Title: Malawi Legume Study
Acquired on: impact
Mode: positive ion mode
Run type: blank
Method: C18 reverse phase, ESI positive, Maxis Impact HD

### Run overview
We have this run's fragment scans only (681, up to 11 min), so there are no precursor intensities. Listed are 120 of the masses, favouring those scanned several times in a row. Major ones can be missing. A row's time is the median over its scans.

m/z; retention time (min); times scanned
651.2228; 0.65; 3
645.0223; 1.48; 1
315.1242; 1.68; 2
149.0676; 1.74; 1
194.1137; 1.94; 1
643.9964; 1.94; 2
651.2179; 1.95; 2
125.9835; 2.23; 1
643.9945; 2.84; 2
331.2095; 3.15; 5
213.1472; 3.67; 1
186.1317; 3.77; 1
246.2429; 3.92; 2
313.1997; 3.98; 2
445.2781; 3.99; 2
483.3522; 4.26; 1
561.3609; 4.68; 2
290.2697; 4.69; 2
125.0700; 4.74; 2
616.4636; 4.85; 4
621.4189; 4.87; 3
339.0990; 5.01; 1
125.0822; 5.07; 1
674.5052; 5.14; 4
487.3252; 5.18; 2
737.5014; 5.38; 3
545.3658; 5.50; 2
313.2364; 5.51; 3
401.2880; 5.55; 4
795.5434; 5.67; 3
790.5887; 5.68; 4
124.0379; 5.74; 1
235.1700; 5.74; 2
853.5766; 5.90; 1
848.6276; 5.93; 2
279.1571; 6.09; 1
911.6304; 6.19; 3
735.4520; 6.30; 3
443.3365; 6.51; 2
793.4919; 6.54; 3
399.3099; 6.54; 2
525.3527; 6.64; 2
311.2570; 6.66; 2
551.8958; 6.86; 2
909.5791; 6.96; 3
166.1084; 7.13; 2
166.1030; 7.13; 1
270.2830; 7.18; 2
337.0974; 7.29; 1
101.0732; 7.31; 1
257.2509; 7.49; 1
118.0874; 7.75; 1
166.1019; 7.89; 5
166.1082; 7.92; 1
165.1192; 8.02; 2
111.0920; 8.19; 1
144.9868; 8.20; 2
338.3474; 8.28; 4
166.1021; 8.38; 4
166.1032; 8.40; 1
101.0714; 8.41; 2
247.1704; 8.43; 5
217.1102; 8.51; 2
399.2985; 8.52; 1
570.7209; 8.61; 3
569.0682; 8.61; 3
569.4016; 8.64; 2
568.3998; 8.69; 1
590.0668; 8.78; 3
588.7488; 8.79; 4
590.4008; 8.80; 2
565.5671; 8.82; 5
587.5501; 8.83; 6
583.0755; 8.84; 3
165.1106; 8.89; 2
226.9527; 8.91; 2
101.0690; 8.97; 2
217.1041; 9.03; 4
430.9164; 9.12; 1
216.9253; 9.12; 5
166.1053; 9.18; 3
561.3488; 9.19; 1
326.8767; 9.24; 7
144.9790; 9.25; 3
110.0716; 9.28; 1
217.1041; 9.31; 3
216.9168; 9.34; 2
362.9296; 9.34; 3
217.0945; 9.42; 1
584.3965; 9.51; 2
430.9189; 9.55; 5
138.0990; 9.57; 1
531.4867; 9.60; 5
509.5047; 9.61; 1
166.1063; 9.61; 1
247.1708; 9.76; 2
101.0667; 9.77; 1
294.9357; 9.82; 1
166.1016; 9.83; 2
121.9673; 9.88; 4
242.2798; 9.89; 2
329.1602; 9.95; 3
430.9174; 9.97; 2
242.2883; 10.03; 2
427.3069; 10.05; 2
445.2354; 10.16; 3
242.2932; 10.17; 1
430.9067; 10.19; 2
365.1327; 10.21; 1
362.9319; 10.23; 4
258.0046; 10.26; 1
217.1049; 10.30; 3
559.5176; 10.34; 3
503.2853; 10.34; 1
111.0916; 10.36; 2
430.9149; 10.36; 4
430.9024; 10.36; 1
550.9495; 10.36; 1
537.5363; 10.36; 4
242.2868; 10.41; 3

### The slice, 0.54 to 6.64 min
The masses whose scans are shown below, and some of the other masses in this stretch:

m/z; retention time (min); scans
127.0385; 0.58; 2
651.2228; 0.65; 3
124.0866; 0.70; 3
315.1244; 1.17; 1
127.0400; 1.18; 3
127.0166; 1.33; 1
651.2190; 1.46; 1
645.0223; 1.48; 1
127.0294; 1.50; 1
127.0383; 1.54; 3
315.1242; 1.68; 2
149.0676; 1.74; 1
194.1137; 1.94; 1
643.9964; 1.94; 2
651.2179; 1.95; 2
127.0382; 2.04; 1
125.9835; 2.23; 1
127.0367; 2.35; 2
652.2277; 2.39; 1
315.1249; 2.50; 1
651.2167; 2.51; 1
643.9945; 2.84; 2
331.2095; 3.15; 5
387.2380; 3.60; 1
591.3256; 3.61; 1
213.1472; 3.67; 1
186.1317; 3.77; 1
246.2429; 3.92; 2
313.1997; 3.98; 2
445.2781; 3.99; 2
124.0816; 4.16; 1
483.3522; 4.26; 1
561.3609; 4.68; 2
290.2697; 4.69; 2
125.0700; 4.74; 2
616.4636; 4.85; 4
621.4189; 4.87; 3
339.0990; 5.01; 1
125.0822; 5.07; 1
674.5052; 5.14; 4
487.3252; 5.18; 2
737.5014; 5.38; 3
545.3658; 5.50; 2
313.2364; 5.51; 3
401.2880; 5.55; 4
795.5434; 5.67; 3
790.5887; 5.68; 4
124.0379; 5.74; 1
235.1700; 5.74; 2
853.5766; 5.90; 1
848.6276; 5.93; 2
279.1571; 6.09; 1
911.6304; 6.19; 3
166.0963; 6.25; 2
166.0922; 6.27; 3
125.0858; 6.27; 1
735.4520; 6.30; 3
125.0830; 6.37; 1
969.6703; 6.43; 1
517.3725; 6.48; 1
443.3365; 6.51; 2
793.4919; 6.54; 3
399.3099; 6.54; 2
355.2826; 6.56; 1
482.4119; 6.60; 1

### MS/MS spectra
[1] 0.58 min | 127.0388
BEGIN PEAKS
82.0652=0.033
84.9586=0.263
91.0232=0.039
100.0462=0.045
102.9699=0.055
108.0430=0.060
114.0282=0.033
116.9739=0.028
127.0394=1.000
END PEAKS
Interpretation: Tentative composition C6H7O3+. This scan alone may not settle the call.

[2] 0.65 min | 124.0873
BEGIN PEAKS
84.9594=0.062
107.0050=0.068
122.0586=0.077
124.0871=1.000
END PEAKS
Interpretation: Tentative composition C6H10N3+.

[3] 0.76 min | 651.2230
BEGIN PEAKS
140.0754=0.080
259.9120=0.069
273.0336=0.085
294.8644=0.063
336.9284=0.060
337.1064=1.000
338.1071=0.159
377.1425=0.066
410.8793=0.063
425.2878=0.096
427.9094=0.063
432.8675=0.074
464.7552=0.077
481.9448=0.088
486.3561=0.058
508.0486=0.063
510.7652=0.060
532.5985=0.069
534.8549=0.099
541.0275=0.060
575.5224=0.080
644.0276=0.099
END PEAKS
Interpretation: Tentative composition C36H36NaO10+. Another ion of the same compound would help confirm this. (p = 0.51)

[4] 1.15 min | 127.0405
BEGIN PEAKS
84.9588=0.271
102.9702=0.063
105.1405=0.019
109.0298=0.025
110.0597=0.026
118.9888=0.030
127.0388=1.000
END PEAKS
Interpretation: Reads as inorganic or metal-containing ion. (p = 0.80)

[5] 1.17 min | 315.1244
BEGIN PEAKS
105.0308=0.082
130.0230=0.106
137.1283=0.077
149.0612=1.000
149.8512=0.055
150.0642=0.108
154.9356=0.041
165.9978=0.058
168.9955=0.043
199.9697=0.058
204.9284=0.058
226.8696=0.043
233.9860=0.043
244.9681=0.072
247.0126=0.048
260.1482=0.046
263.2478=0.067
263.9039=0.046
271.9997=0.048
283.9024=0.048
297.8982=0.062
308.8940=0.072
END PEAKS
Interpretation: Tentative composition C18H19O5+. Some main peaks are unassigned, so the spectrum may be mixed.

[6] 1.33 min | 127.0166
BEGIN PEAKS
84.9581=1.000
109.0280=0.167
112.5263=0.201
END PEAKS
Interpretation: Tentative composition C7H4NaO+. Another ion of the same compound would help confirm this.

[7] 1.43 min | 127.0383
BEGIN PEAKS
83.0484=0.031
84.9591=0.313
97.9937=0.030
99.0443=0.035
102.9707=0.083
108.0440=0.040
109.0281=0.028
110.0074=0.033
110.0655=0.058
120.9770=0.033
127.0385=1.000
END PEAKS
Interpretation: Reads as inorganic or metal-containing ion. (p = 0.80)

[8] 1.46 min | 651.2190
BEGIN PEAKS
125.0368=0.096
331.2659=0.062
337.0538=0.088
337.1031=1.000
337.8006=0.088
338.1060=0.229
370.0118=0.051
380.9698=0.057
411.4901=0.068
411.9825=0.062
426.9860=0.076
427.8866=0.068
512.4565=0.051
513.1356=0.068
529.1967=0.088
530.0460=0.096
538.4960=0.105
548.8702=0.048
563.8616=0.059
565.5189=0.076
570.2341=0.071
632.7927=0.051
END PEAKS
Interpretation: Tentative composition C36H36NaO10+. This scan alone may not settle the call. (p = 0.78).
Annotated peaks: 529.1967 C33H30NaO5+ (loss of C3H6O5); 513.1356 C33H21O6+

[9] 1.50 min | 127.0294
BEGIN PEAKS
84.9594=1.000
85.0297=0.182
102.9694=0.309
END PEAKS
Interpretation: Reads as inorganic or metal-containing ion. (p = 0.80)

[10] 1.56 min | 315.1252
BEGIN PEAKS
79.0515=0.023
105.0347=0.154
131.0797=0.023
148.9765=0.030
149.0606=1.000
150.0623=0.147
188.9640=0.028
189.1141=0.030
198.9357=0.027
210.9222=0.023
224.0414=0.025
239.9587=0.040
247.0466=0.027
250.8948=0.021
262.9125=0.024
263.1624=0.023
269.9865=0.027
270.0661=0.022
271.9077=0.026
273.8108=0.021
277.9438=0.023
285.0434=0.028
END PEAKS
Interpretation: [M+H]+ of C18H18O5, probably Diethylene glycol dibenzoate, O=C(OCCOCCOC(=O)c1ccccc1)c1ccccc1. (p = 0.86).
Chance of each structure for C18H18O5 [M+H]+: Diethylene glycol dibenzoate, O=C(OCCOCCOC(=O)c1ccccc1)c1ccccc1, p=0.86; other, p=0.14
Annotated peaks: 149.0606 C9H9O2+ (*CCOC(=O)c1ccccc1); 105.0347 C7H5O+ benzoyl

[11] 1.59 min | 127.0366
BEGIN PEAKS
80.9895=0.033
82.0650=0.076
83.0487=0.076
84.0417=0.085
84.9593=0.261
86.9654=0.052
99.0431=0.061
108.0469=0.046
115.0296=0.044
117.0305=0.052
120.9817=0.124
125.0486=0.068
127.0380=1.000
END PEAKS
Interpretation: Reads as inorganic or metal-containing ion. This scan alone may not settle the call. (p = 0.62)

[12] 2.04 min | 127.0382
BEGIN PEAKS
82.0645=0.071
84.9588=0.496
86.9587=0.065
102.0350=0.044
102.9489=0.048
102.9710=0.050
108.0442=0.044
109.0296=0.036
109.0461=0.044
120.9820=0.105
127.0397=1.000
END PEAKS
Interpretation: Reads as inorganic or metal-containing ion. (p = 0.80)

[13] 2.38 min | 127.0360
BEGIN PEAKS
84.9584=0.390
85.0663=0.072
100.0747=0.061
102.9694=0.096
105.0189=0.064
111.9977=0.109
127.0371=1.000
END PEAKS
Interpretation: Reads as inorganic or metal-containing ion. This scan alone may not settle the call. (p = 0.60)

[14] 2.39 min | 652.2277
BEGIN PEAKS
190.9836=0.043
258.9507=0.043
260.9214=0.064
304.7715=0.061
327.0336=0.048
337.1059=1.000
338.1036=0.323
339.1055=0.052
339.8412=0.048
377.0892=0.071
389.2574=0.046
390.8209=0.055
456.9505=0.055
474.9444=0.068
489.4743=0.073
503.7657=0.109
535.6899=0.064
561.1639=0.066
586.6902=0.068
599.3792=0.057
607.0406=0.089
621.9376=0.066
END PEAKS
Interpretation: Formula candidates: C30H38NO15+ 0.09.

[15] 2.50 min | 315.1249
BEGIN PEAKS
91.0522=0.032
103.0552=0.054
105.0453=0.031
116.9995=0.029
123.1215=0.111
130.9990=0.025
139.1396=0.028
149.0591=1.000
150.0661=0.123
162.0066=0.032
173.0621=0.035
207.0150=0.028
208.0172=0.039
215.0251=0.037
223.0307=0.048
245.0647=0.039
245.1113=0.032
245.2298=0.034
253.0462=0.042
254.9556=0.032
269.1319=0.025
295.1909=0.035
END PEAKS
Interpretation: [M+H]+ of C18H18O5, probably Diethylene glycol dibenzoate, O=C(OCCOCCOC(=O)c1ccccc1)c1ccccc1. This scan alone may not settle the call. (p = 0.85).
Chance of each structure for C18H18O5 [M+H]+: Diethylene glycol dibenzoate, O=C(OCCOCCOC(=O)c1ccccc1)c1ccccc1, p=0.85; other, p=0.15
Annotated peaks: 149.0591 C9H9O2+ (*CCOC(=O)c1ccccc1); 103.0552 C8H7+

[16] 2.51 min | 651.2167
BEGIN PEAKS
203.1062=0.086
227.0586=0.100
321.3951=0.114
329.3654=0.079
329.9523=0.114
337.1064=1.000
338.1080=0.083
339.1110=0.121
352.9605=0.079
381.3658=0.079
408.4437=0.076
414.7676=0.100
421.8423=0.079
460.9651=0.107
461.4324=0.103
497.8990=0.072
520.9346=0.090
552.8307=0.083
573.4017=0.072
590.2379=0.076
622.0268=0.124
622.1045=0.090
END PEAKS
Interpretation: Tentative composition C36H36NaO10+. Another ion of the same compound would help confirm this. (p = 0.54).
Annotated peaks: 203.1062 C13H15O2+

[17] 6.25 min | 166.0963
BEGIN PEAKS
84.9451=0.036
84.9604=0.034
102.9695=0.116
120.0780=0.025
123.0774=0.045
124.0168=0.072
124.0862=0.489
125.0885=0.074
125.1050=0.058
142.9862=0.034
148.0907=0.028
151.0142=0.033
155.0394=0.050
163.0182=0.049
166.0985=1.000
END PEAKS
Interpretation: Likely formula C8H11N3O ([M+H]+, ion C8H12N3O+). This scan alone may not settle the call. (p = 0.87).
Annotated peaks: 166.0985 C8H12N3O+ (precursor); 124.0862 C6H10N3+ (loss of C2H2O)

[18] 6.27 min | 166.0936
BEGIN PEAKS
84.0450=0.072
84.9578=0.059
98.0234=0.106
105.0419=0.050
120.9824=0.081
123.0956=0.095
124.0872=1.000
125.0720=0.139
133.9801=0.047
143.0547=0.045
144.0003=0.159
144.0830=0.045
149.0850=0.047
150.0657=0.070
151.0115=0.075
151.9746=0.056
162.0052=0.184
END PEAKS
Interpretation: Unknown.

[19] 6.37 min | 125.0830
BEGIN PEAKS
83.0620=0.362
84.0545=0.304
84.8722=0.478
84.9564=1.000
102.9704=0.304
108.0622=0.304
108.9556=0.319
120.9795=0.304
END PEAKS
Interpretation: Tentative composition C5H9N4+. This scan alone may not settle the call.

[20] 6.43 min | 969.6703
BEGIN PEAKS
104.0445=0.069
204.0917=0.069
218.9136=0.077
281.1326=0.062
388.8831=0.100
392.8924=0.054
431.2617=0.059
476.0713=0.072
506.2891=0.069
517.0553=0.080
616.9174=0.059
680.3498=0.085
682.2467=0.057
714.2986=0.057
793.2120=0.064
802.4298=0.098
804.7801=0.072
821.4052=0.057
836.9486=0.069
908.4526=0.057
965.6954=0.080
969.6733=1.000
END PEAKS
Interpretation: Composition C48H98NaO17+; not identified further. Another ion of the same compound would help confirm this.

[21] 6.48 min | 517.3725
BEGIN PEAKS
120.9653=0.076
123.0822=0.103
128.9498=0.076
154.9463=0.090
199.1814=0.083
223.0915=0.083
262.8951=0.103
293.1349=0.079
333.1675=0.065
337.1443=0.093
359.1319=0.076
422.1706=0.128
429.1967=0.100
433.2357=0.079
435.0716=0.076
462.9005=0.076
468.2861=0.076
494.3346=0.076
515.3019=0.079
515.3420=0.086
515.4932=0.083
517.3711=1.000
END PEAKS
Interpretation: Tentative composition C26H54NaO8+. Another ion of the same compound would help confirm this.

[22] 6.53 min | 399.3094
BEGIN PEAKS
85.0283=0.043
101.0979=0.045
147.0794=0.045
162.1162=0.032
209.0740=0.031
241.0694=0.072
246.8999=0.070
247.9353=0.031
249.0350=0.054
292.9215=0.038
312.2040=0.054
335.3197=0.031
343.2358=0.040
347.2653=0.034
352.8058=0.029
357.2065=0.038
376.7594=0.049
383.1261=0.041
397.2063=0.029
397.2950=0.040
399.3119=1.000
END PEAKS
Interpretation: Tentative composition C21H44NaO5+. Another ion of the same compound would help confirm this.

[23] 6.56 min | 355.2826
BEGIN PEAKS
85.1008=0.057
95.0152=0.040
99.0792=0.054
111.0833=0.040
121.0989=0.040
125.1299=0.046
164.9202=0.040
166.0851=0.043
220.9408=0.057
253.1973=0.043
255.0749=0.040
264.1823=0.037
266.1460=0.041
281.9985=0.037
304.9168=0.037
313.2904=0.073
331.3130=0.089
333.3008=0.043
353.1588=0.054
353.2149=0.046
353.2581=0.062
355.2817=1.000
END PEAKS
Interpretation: Tentative composition C21H39O4+. This scan alone may not settle the call.

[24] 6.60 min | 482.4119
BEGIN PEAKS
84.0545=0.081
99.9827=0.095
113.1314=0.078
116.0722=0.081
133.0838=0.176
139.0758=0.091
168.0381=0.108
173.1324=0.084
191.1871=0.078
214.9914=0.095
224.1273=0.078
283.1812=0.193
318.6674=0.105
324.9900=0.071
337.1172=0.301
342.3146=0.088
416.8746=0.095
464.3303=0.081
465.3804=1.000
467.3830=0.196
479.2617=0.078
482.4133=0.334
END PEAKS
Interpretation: Fragments with one fitting formula: 173.1324 C13H17+, 113.1314 C8H17+, 84.0545 C3H6N3+.

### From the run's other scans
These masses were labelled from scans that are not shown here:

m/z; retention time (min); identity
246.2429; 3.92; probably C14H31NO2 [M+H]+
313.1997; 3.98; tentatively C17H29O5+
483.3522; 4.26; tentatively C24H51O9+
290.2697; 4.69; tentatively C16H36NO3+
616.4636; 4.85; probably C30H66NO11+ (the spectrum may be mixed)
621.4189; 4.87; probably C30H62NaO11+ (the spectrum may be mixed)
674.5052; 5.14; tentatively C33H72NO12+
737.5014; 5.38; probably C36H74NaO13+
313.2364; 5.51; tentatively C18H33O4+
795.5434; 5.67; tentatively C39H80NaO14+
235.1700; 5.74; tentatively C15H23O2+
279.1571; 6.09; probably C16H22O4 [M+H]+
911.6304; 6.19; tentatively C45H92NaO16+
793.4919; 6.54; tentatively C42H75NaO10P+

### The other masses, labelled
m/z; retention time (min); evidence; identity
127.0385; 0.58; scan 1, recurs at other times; tentatively C6H7O3+ (perhaps background, or a peak's tail)
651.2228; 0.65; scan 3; tentatively C36H36NaO10+
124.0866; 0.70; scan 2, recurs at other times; tentatively C6H10N3+ (perhaps background, or a peak's tail)
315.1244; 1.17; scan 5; tentatively C18H19O5+ (the spectrum may be mixed)
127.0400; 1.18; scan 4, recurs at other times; probably an inorganic or metal-containing ion (perhaps background, or a peak's tail)
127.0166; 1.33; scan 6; tentatively C7H4NaO+
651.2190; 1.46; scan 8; tentatively C36H36NaO10+
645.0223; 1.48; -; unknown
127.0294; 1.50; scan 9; probably an inorganic or metal-containing ion
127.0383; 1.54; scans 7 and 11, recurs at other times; probably an inorganic or metal-containing ion (perhaps background, or a peak's tail)
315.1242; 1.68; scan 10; likely Diethylene glycol dibenzoate, C18H18O5 [M+H]+, usually a lab contaminant
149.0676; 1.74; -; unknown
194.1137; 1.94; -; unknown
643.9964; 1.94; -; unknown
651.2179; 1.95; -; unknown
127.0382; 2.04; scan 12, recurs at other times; probably an inorganic or metal-containing ion (perhaps background, or a peak's tail)
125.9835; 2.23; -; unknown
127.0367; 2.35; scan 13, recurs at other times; probably an inorganic or metal-containing ion (perhaps background, or a peak's tail)
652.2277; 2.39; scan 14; unknown
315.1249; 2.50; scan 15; likely Diethylene glycol dibenzoate, C18H18O5 [M+H]+, usually a lab contaminant
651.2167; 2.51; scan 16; tentatively C36H36NaO10+
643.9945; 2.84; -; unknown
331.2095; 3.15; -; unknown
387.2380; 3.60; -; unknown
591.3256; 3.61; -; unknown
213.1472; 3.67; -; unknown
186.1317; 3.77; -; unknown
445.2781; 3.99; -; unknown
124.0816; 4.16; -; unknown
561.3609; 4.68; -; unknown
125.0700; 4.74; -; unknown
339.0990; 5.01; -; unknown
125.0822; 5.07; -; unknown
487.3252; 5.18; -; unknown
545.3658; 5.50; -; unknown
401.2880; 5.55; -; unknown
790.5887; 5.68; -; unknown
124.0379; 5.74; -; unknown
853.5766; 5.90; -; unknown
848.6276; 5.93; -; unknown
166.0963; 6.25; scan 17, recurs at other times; probably C8H11N3O [M+H]+ (perhaps background, or a peak's tail)
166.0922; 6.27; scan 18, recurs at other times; unknown (perhaps background, or a peak's tail)
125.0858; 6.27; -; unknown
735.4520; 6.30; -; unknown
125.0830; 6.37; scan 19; tentatively C5H9N4+
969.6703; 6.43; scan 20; probably C48H98NaO17+
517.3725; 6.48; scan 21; tentatively C26H54NaO8+
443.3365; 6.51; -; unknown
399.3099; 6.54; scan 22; tentatively C21H44NaO5+
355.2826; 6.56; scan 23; tentatively C21H39O4+
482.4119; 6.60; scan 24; unknown